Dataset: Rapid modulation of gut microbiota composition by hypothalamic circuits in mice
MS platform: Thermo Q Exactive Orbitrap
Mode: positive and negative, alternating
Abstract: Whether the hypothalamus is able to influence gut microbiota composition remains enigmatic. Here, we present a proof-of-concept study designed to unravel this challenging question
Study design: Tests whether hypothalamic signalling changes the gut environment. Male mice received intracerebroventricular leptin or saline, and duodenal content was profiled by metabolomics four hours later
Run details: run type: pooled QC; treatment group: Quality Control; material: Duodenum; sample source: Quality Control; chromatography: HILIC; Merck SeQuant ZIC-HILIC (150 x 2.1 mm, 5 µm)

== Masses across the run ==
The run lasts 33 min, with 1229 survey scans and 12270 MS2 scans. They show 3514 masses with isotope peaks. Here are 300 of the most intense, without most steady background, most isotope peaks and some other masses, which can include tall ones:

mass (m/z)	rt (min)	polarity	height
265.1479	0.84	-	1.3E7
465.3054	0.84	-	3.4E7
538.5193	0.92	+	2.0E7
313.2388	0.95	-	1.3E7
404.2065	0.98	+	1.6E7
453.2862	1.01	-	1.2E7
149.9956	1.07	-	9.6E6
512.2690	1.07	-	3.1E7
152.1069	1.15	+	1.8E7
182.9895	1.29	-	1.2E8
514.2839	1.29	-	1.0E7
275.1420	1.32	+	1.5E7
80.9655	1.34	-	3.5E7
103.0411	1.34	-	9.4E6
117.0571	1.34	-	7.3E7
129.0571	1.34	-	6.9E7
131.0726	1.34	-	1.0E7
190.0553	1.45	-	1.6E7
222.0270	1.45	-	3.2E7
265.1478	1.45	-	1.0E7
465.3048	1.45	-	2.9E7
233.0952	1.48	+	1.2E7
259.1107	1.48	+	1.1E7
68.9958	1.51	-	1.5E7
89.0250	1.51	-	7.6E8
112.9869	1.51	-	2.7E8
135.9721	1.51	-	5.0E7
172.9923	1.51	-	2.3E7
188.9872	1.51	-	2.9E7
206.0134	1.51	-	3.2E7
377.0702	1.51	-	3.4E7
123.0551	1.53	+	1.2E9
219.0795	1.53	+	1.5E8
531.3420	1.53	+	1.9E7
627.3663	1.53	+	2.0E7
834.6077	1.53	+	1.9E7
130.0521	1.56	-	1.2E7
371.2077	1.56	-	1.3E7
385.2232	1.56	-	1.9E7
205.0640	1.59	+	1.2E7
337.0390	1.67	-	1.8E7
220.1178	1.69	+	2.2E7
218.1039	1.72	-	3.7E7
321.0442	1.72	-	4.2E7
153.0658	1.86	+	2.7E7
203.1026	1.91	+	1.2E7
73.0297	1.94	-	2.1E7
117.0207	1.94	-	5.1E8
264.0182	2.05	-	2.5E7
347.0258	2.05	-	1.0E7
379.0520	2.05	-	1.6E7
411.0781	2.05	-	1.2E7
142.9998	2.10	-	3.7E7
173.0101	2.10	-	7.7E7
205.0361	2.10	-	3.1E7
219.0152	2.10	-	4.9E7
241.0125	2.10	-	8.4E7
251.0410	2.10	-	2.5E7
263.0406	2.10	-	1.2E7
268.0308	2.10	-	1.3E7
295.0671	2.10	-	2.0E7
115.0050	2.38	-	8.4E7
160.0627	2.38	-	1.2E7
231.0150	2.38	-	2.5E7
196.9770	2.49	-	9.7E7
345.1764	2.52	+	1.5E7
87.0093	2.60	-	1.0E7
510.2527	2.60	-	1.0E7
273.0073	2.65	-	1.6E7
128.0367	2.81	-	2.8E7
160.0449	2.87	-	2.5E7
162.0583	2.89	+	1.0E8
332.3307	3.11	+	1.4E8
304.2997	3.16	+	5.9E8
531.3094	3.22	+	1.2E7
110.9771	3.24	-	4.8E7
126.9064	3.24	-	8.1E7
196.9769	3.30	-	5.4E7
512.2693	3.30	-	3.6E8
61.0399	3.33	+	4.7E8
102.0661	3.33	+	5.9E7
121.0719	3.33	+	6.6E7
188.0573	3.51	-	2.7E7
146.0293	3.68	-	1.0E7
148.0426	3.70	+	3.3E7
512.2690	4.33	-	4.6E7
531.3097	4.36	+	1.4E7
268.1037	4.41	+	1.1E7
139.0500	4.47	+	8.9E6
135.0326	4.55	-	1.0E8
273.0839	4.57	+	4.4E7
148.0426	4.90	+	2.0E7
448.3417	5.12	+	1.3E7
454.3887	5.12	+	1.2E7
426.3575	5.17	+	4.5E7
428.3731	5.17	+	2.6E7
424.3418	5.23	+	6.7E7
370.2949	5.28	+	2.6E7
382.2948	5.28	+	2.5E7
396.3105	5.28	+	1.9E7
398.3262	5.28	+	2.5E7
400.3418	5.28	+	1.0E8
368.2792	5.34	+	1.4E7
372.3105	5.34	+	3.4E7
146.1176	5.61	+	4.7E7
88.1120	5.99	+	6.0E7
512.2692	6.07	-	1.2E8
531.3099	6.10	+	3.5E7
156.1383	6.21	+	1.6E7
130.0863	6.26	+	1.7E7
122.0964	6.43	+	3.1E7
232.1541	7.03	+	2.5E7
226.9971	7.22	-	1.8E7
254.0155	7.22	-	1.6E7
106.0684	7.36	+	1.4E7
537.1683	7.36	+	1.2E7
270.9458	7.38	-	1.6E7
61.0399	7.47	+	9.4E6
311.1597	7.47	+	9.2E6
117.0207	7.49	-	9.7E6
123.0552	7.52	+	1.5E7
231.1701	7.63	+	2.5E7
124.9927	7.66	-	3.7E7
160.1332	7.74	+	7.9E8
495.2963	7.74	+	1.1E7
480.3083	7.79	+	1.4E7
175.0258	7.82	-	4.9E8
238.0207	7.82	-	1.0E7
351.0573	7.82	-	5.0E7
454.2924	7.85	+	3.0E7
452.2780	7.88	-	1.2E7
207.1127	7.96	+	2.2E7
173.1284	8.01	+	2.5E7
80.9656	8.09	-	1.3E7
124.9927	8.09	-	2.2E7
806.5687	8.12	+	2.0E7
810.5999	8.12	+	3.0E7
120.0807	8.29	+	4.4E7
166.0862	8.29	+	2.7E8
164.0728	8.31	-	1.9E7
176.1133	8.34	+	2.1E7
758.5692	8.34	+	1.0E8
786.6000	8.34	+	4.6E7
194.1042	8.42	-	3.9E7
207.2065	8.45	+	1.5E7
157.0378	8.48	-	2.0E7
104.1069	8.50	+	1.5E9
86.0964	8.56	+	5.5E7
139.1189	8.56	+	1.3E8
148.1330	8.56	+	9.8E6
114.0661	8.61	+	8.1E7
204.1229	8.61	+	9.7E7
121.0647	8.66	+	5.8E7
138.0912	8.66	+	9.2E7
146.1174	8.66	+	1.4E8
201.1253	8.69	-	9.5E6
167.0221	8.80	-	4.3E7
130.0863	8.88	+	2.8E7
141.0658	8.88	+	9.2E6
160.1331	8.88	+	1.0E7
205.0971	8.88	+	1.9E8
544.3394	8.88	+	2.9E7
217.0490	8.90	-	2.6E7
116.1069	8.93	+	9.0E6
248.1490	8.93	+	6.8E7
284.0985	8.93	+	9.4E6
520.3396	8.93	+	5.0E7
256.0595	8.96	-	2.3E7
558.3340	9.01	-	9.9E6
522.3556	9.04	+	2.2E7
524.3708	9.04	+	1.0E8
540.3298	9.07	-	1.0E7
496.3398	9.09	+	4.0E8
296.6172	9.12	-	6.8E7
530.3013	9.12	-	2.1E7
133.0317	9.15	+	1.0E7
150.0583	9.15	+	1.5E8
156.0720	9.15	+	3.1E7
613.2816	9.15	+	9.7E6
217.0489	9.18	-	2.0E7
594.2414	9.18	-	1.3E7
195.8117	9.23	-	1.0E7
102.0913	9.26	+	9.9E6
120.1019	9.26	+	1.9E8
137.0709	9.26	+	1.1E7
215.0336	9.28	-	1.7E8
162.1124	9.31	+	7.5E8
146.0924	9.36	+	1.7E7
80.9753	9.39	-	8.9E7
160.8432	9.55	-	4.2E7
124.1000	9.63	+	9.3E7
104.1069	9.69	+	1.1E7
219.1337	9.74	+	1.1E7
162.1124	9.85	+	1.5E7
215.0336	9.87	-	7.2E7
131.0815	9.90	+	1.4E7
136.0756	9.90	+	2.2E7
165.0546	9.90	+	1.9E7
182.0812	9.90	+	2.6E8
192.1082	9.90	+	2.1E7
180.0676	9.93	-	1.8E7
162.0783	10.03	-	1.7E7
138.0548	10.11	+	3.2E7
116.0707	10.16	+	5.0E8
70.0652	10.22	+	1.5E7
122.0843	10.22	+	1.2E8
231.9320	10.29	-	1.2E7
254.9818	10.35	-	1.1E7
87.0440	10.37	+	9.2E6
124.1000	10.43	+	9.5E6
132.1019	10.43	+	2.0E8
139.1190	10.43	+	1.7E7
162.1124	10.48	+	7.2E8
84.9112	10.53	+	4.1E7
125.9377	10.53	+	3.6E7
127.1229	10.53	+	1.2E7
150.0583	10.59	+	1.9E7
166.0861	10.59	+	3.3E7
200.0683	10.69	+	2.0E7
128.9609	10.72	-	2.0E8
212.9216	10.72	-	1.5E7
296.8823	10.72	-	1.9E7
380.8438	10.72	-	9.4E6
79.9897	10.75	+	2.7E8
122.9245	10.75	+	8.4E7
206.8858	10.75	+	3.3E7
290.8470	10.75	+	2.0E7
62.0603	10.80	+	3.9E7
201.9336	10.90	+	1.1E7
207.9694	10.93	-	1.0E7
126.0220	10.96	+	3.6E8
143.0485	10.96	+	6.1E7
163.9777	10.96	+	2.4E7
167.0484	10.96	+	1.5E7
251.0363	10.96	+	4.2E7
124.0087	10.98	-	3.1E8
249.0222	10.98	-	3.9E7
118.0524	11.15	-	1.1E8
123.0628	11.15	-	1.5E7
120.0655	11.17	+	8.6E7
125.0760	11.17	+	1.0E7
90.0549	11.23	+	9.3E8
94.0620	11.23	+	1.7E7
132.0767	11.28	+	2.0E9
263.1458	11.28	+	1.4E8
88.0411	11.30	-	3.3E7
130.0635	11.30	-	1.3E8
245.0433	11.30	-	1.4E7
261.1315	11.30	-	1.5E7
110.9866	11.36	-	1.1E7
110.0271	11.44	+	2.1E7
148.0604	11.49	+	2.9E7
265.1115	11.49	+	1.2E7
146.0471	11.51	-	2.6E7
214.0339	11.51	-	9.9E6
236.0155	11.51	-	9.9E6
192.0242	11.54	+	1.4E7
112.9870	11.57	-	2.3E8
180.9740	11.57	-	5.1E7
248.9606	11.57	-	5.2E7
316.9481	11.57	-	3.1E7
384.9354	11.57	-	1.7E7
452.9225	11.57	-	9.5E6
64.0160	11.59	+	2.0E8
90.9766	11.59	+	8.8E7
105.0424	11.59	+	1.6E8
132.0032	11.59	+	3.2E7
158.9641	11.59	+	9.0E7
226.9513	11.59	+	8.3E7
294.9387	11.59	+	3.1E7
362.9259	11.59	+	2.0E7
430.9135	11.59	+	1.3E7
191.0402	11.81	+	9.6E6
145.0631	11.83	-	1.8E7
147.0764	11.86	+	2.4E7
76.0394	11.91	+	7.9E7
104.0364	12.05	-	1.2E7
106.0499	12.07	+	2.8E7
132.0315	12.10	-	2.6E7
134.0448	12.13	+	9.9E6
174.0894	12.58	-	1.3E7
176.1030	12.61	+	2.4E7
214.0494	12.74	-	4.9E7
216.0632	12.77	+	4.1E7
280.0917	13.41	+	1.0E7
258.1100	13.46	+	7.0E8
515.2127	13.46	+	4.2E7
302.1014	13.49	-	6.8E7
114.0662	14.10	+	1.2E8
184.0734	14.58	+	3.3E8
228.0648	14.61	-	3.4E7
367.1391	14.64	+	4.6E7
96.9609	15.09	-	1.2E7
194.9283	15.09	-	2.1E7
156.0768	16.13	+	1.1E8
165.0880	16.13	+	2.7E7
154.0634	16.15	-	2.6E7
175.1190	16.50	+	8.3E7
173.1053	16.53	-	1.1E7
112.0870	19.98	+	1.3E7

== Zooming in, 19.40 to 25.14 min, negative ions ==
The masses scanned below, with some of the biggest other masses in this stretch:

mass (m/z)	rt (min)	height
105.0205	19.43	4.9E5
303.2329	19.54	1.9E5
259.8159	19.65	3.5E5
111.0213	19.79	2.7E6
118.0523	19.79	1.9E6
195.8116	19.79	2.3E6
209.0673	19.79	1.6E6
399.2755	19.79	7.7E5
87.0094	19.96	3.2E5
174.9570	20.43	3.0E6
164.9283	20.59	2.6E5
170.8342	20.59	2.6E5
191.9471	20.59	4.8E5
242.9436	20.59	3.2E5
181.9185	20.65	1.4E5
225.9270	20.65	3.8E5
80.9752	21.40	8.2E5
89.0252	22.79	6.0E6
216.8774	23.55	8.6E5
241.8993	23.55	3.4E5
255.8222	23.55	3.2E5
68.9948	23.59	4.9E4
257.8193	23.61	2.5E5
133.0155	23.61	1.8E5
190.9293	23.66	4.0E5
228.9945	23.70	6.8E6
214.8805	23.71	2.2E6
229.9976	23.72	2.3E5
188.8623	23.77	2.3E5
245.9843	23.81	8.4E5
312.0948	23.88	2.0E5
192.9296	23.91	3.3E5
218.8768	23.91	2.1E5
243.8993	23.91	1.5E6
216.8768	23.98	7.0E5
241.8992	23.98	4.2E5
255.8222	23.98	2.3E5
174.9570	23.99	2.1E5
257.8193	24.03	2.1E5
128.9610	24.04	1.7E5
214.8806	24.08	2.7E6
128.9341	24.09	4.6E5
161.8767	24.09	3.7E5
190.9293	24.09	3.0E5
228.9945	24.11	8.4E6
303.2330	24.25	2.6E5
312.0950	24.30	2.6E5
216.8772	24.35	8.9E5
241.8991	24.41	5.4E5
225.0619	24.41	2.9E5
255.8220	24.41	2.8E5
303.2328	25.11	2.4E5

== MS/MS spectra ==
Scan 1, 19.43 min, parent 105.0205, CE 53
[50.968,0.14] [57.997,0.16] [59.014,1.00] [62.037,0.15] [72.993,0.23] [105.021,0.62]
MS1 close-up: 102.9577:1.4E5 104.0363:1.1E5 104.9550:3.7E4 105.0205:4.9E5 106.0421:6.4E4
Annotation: Losses from the precursor: CH4O to 72.993, CH2O2 to 59.014. Low-mass fragments fit 72.993 C2HO3-, 59.014 C2H3O2-.

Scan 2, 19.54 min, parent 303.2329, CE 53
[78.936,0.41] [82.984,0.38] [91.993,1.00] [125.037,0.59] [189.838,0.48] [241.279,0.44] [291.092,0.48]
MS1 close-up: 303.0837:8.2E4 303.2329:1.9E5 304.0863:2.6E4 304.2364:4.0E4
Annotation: Best ion formula, uncertain: C20H31O2-. Much of the strong signal is not assigned to this ion.

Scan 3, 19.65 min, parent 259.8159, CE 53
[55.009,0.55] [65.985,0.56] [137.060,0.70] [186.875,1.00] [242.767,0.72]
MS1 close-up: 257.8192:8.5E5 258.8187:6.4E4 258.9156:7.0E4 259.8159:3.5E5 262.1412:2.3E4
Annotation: Likely inorganic or metal-containing ion. (p = 0.65)

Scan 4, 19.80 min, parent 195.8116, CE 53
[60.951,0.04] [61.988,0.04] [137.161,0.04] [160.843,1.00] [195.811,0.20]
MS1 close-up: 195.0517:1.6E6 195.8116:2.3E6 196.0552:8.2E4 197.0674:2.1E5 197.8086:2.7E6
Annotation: Likely inorganic or metal-containing ion. (p = 0.65)

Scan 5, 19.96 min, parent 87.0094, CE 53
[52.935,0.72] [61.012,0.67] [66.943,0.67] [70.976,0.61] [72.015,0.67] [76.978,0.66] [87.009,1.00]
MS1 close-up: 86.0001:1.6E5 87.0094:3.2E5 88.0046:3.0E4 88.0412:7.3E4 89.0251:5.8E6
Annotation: Likely inorganic or metal-containing ion. (p = 0.65)

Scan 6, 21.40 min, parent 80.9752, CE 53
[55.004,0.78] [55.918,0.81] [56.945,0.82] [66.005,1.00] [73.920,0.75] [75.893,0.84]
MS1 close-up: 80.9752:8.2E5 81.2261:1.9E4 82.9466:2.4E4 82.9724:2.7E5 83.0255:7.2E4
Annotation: Likely inorganic or metal-containing ion. (p = 0.65)

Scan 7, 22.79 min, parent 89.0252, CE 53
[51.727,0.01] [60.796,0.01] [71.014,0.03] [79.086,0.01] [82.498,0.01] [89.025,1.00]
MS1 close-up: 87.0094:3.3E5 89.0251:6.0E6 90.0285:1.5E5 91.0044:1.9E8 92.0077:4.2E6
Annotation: Best ion formula, uncertain: C3H5O3-.

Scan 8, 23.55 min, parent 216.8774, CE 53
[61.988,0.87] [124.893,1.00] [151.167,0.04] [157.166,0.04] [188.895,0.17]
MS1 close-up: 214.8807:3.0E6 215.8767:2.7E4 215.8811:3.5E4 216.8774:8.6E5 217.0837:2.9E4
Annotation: Likely inorganic or metal-containing ion. (p = 0.80)

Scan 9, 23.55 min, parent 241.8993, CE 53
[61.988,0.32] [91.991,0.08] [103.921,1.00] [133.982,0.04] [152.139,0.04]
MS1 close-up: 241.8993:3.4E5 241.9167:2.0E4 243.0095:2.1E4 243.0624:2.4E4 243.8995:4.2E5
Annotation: Likely inorganic or metal-containing ion. A better scan would help confirm this. (p = 0.78)

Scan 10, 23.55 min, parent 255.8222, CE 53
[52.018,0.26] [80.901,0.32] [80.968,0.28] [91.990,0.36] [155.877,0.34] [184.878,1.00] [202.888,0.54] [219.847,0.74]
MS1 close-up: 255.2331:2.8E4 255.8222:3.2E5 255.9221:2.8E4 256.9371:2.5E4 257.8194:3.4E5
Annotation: Likely inorganic or metal-containing ion. (p = 0.80)

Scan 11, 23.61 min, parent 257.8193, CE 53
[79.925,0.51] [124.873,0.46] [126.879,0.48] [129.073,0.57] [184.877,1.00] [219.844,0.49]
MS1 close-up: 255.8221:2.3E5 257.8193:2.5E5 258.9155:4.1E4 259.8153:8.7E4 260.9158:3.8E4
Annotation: Likely inorganic or metal-containing ion. (p = 0.65)

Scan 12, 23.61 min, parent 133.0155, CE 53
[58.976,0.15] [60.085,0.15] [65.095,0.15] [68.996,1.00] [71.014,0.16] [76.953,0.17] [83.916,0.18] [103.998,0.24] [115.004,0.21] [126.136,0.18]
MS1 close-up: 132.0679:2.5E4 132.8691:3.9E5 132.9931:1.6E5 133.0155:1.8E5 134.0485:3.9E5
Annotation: Low-mass fragments fit 115.004 C4H3O4-, 71.014 C3H3O2-. The spectrum may be mixed.

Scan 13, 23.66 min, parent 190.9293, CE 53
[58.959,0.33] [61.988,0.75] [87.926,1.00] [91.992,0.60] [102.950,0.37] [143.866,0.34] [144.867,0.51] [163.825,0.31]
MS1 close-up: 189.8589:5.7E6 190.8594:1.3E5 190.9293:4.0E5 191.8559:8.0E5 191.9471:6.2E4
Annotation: Likely inorganic or metal-containing ion. A better scan would help confirm this. (p = 0.78)

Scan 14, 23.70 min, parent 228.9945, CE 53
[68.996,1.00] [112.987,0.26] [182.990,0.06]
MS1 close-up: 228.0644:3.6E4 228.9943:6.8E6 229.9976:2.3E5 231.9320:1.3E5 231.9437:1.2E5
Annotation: Best ion formula, uncertain: C4H3F6O4-. (p = 0.84).
Assigned peaks: 68.996 = CF3-

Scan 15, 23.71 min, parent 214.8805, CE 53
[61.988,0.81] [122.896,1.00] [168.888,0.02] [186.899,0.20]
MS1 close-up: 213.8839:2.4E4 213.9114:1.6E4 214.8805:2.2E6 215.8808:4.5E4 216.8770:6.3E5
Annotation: Likely inorganic or metal-containing ion. (p = 0.80)

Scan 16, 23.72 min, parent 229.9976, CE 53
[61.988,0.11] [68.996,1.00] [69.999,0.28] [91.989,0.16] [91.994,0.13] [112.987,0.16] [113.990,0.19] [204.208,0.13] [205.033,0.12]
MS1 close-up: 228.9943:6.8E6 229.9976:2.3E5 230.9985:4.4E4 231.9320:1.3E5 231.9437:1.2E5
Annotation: Best ion formula, uncertain: C4H3F6O4-. The selected precursor is its M+1 isotope peak.

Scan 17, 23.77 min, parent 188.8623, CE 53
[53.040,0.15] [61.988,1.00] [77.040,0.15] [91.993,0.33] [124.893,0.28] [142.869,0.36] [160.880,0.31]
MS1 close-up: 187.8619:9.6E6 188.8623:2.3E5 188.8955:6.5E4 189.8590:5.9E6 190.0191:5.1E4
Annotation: No confident match or formula.

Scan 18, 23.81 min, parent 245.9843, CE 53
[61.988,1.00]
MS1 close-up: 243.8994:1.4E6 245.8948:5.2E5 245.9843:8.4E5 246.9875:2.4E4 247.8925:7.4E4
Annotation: Formula candidates: C4H9NO7PS-, score 0.61.

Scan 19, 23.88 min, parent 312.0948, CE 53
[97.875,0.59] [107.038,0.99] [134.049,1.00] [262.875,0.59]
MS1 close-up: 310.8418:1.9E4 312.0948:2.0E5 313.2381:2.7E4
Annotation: Best ion formula, uncertain: C11H14N5O6-. (p = 0.52).
Assigned peaks: 107.038 = C6H5NO-• | 134.049 = C7H6N2O-•

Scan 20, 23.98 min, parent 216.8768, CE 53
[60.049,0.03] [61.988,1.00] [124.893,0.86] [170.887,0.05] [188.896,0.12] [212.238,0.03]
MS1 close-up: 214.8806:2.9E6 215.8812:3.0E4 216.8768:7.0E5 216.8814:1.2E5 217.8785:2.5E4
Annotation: Likely inorganic or metal-containing ion. (p = 0.80)

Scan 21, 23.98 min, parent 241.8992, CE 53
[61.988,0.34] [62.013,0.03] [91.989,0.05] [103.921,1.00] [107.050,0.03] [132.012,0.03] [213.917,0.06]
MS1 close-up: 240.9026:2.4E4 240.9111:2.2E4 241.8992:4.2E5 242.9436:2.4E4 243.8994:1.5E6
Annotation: Likely inorganic or metal-containing ion. (p = 0.80)

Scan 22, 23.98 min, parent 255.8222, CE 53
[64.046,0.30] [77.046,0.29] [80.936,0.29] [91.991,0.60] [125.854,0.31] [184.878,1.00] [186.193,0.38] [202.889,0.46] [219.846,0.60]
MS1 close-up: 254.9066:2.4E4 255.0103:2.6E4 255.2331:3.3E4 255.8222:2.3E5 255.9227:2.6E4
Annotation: Likely inorganic or metal-containing ion. (p = 0.80)

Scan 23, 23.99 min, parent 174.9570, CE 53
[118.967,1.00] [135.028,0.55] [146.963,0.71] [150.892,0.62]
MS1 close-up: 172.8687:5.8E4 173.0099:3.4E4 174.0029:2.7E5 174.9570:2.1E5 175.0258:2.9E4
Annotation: Likely inorganic or metal-containing ion. (p = 0.65)

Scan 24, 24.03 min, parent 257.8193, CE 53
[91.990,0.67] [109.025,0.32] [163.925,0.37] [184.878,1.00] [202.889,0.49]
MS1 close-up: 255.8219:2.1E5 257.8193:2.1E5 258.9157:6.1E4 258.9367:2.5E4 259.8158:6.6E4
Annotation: Likely inorganic or metal-containing ion. (p = 0.65)

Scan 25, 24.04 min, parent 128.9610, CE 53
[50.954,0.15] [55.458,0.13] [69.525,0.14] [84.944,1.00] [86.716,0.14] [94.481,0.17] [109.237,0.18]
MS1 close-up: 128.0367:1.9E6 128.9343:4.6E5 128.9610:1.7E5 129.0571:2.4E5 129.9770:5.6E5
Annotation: Likely inorganic or metal-containing ion. A better scan would help confirm this. (p = 0.78) The spectrum may be mixed.

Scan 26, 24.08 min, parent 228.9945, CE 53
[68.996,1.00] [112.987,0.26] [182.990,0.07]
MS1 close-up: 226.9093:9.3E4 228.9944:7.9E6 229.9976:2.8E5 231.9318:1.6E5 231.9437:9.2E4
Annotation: Best ion formula, uncertain: C4H3F6O4-. (p = 0.84).
Assigned peaks: 68.996 = CF3- | 182.990 = C3HF6O2- (CH2O2 lost)

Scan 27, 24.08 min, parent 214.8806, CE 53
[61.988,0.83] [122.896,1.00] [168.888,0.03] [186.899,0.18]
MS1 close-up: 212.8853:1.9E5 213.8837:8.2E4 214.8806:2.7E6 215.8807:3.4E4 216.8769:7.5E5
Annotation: Likely inorganic or metal-containing ion. (p = 0.80)

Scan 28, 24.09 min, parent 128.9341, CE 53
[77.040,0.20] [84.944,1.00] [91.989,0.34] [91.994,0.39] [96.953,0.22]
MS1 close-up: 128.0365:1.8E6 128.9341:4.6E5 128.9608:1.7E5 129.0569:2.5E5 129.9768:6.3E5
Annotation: Losses from the precursor: CO2 to 84.944. The spectrum may be mixed.

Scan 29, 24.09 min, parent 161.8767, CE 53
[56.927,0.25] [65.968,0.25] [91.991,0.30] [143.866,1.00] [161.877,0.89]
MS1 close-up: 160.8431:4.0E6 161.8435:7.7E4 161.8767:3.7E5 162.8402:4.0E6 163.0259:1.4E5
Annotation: Likely inorganic or metal-containing ion. (p = 0.65)

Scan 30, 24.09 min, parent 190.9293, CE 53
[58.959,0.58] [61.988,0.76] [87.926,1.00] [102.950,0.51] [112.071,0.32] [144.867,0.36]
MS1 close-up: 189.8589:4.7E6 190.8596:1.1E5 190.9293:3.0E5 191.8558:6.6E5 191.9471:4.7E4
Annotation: Likely inorganic or metal-containing ion. (p = 0.80)

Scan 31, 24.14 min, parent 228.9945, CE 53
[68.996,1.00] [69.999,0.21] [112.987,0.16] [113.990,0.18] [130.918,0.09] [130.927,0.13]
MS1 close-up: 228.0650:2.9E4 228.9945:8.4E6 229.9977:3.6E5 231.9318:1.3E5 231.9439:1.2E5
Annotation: Best ion formula, uncertain: C4H3F6O4-. A better scan would help confirm this. (p = 0.80).
Assigned peaks: 68.996 = CF3-

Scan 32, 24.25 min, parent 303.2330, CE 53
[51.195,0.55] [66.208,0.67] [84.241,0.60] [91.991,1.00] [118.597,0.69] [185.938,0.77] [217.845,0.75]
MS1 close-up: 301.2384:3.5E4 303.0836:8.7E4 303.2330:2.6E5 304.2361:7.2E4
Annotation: Best ion formula, uncertain: C20H31O2-. Much of the strong signal is not assigned to this ion.

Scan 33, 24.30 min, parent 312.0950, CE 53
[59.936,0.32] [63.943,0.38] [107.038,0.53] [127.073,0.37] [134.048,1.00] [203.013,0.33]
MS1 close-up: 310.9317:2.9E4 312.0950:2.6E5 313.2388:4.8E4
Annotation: Best ion formula, uncertain: C11H14N5O6-. (p = 0.54).
Assigned peaks: 107.038 = C6H5NO-• | 134.048 = C7H6N2O-•

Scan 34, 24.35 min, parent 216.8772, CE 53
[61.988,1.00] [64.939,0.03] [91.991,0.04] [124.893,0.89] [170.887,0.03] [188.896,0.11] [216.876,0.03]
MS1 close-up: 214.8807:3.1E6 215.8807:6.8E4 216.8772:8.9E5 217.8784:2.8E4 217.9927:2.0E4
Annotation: Likely inorganic or metal-containing ion. (p = 0.80)

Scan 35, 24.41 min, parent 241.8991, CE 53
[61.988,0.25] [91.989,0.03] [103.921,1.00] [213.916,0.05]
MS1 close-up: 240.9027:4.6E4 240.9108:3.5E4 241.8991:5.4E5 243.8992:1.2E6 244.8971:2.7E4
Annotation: Likely inorganic or metal-containing ion. (p = 0.80)

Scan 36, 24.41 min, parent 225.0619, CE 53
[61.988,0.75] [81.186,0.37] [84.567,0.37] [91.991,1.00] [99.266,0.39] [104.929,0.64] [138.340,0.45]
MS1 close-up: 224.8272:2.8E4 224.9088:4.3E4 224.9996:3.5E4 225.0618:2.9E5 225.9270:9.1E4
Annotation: Best ion formula, uncertain: C7H13O8-. This ion alone may not settle the call. Much of the strong signal is not assigned to this ion.

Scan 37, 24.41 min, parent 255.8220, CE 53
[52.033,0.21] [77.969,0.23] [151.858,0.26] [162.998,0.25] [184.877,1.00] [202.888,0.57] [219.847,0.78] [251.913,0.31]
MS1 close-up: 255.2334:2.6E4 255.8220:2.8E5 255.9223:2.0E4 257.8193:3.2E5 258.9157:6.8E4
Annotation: Likely inorganic or metal-containing ion. (p = 0.80)

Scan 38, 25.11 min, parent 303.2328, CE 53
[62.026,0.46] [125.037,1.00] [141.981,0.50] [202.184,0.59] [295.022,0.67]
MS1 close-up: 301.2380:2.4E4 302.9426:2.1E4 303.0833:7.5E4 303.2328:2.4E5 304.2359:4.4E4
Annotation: Best ion formula, uncertain: C20H31O2-. Much of the strong signal is not assigned to this ion.

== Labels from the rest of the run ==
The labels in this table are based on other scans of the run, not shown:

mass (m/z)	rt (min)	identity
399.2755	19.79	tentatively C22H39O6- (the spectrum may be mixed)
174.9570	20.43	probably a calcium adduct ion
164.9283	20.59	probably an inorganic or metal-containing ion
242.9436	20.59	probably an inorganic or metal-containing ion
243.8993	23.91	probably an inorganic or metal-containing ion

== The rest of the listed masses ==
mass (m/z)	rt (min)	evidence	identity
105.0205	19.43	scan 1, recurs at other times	not assigned (perhaps background, or a peak's tail)
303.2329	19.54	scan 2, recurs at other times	tentatively C20H31O2- (the spectrum may be mixed) (perhaps background, or a peak's tail)
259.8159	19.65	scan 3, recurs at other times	probably an inorganic or metal-containing ion (perhaps background, or a peak's tail)
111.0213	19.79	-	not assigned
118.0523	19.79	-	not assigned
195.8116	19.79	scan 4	probably an inorganic or metal-containing ion
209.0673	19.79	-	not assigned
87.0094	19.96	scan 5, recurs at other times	probably an inorganic or metal-containing ion (perhaps background, or a peak's tail)
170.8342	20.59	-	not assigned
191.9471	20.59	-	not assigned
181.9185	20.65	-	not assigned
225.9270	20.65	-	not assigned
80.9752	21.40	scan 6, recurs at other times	probably an inorganic or metal-containing ion (perhaps background, or a peak's tail)
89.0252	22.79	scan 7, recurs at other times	tentatively C3H5O3- (perhaps background, or a peak's tail)
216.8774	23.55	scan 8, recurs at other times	probably an inorganic or metal-containing ion (perhaps background, or a peak's tail)
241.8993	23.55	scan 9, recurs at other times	probably an inorganic or metal-containing ion (perhaps background, or a peak's tail)
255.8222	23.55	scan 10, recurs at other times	probably an inorganic or metal-containing ion (perhaps background, or a peak's tail)
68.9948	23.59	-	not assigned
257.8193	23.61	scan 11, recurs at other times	probably an inorganic or metal-containing ion (perhaps background, or a peak's tail)
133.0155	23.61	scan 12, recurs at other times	not assigned (perhaps background, or a peak's tail)
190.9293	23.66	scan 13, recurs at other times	probably an inorganic or metal-containing ion (perhaps background, or a peak's tail)
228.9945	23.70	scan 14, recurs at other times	tentatively C4H3F6O4- (perhaps background, or a peak's tail)
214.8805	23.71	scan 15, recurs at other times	probably an inorganic or metal-containing ion (perhaps background, or a peak's tail)
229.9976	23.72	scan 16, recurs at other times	perhaps an isotope peak of C4H3F6O4- (perhaps background, or a peak's tail)
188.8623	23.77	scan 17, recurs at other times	not assigned (perhaps background, or a peak's tail)
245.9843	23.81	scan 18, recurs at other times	not assigned (perhaps background, or a peak's tail)
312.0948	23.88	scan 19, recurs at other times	tentatively C11H14N5O6- (perhaps background, or a peak's tail)
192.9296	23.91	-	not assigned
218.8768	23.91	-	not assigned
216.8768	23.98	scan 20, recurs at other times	probably an inorganic or metal-containing ion (perhaps background, or a peak's tail)
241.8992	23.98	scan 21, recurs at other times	probably an inorganic or metal-containing ion (perhaps background, or a peak's tail)
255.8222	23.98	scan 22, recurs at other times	probably an inorganic or metal-containing ion (perhaps background, or a peak's tail)
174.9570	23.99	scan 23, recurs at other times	probably an inorganic or metal-containing ion (perhaps background, or a peak's tail)
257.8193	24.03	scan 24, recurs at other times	probably an inorganic or metal-containing ion (perhaps background, or a peak's tail)
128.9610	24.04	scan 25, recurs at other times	probably an inorganic or metal-containing ion (perhaps background, or a peak's tail)
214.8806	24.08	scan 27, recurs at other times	probably an inorganic or metal-containing ion (perhaps background, or a peak's tail)
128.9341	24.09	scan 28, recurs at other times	not assigned (perhaps background, or a peak's tail)
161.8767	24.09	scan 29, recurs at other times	probably an inorganic or metal-containing ion (perhaps background, or a peak's tail)
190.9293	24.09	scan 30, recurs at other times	probably an inorganic or metal-containing ion (perhaps background, or a peak's tail)
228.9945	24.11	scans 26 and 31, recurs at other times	tentatively C4H3F6O4- (perhaps background, or a peak's tail)
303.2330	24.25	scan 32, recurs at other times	tentatively C20H31O2- (the spectrum may be mixed) (perhaps background, or a peak's tail)
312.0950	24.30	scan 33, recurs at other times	tentatively C11H14N5O6- (perhaps background, or a peak's tail)
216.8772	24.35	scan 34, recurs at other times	probably an inorganic or metal-containing ion (perhaps background, or a peak's tail)
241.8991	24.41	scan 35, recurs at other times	probably an inorganic or metal-containing ion (perhaps background, or a peak's tail)
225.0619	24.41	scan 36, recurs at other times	tentatively C7H13O8- (the spectrum may be mixed) (perhaps background, or a peak's tail)
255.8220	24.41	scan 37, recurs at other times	probably an inorganic or metal-containing ion (perhaps background, or a peak's tail)
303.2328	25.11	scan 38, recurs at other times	tentatively C20H31O2- (the spectrum may be mixed) (perhaps background, or a peak's tail)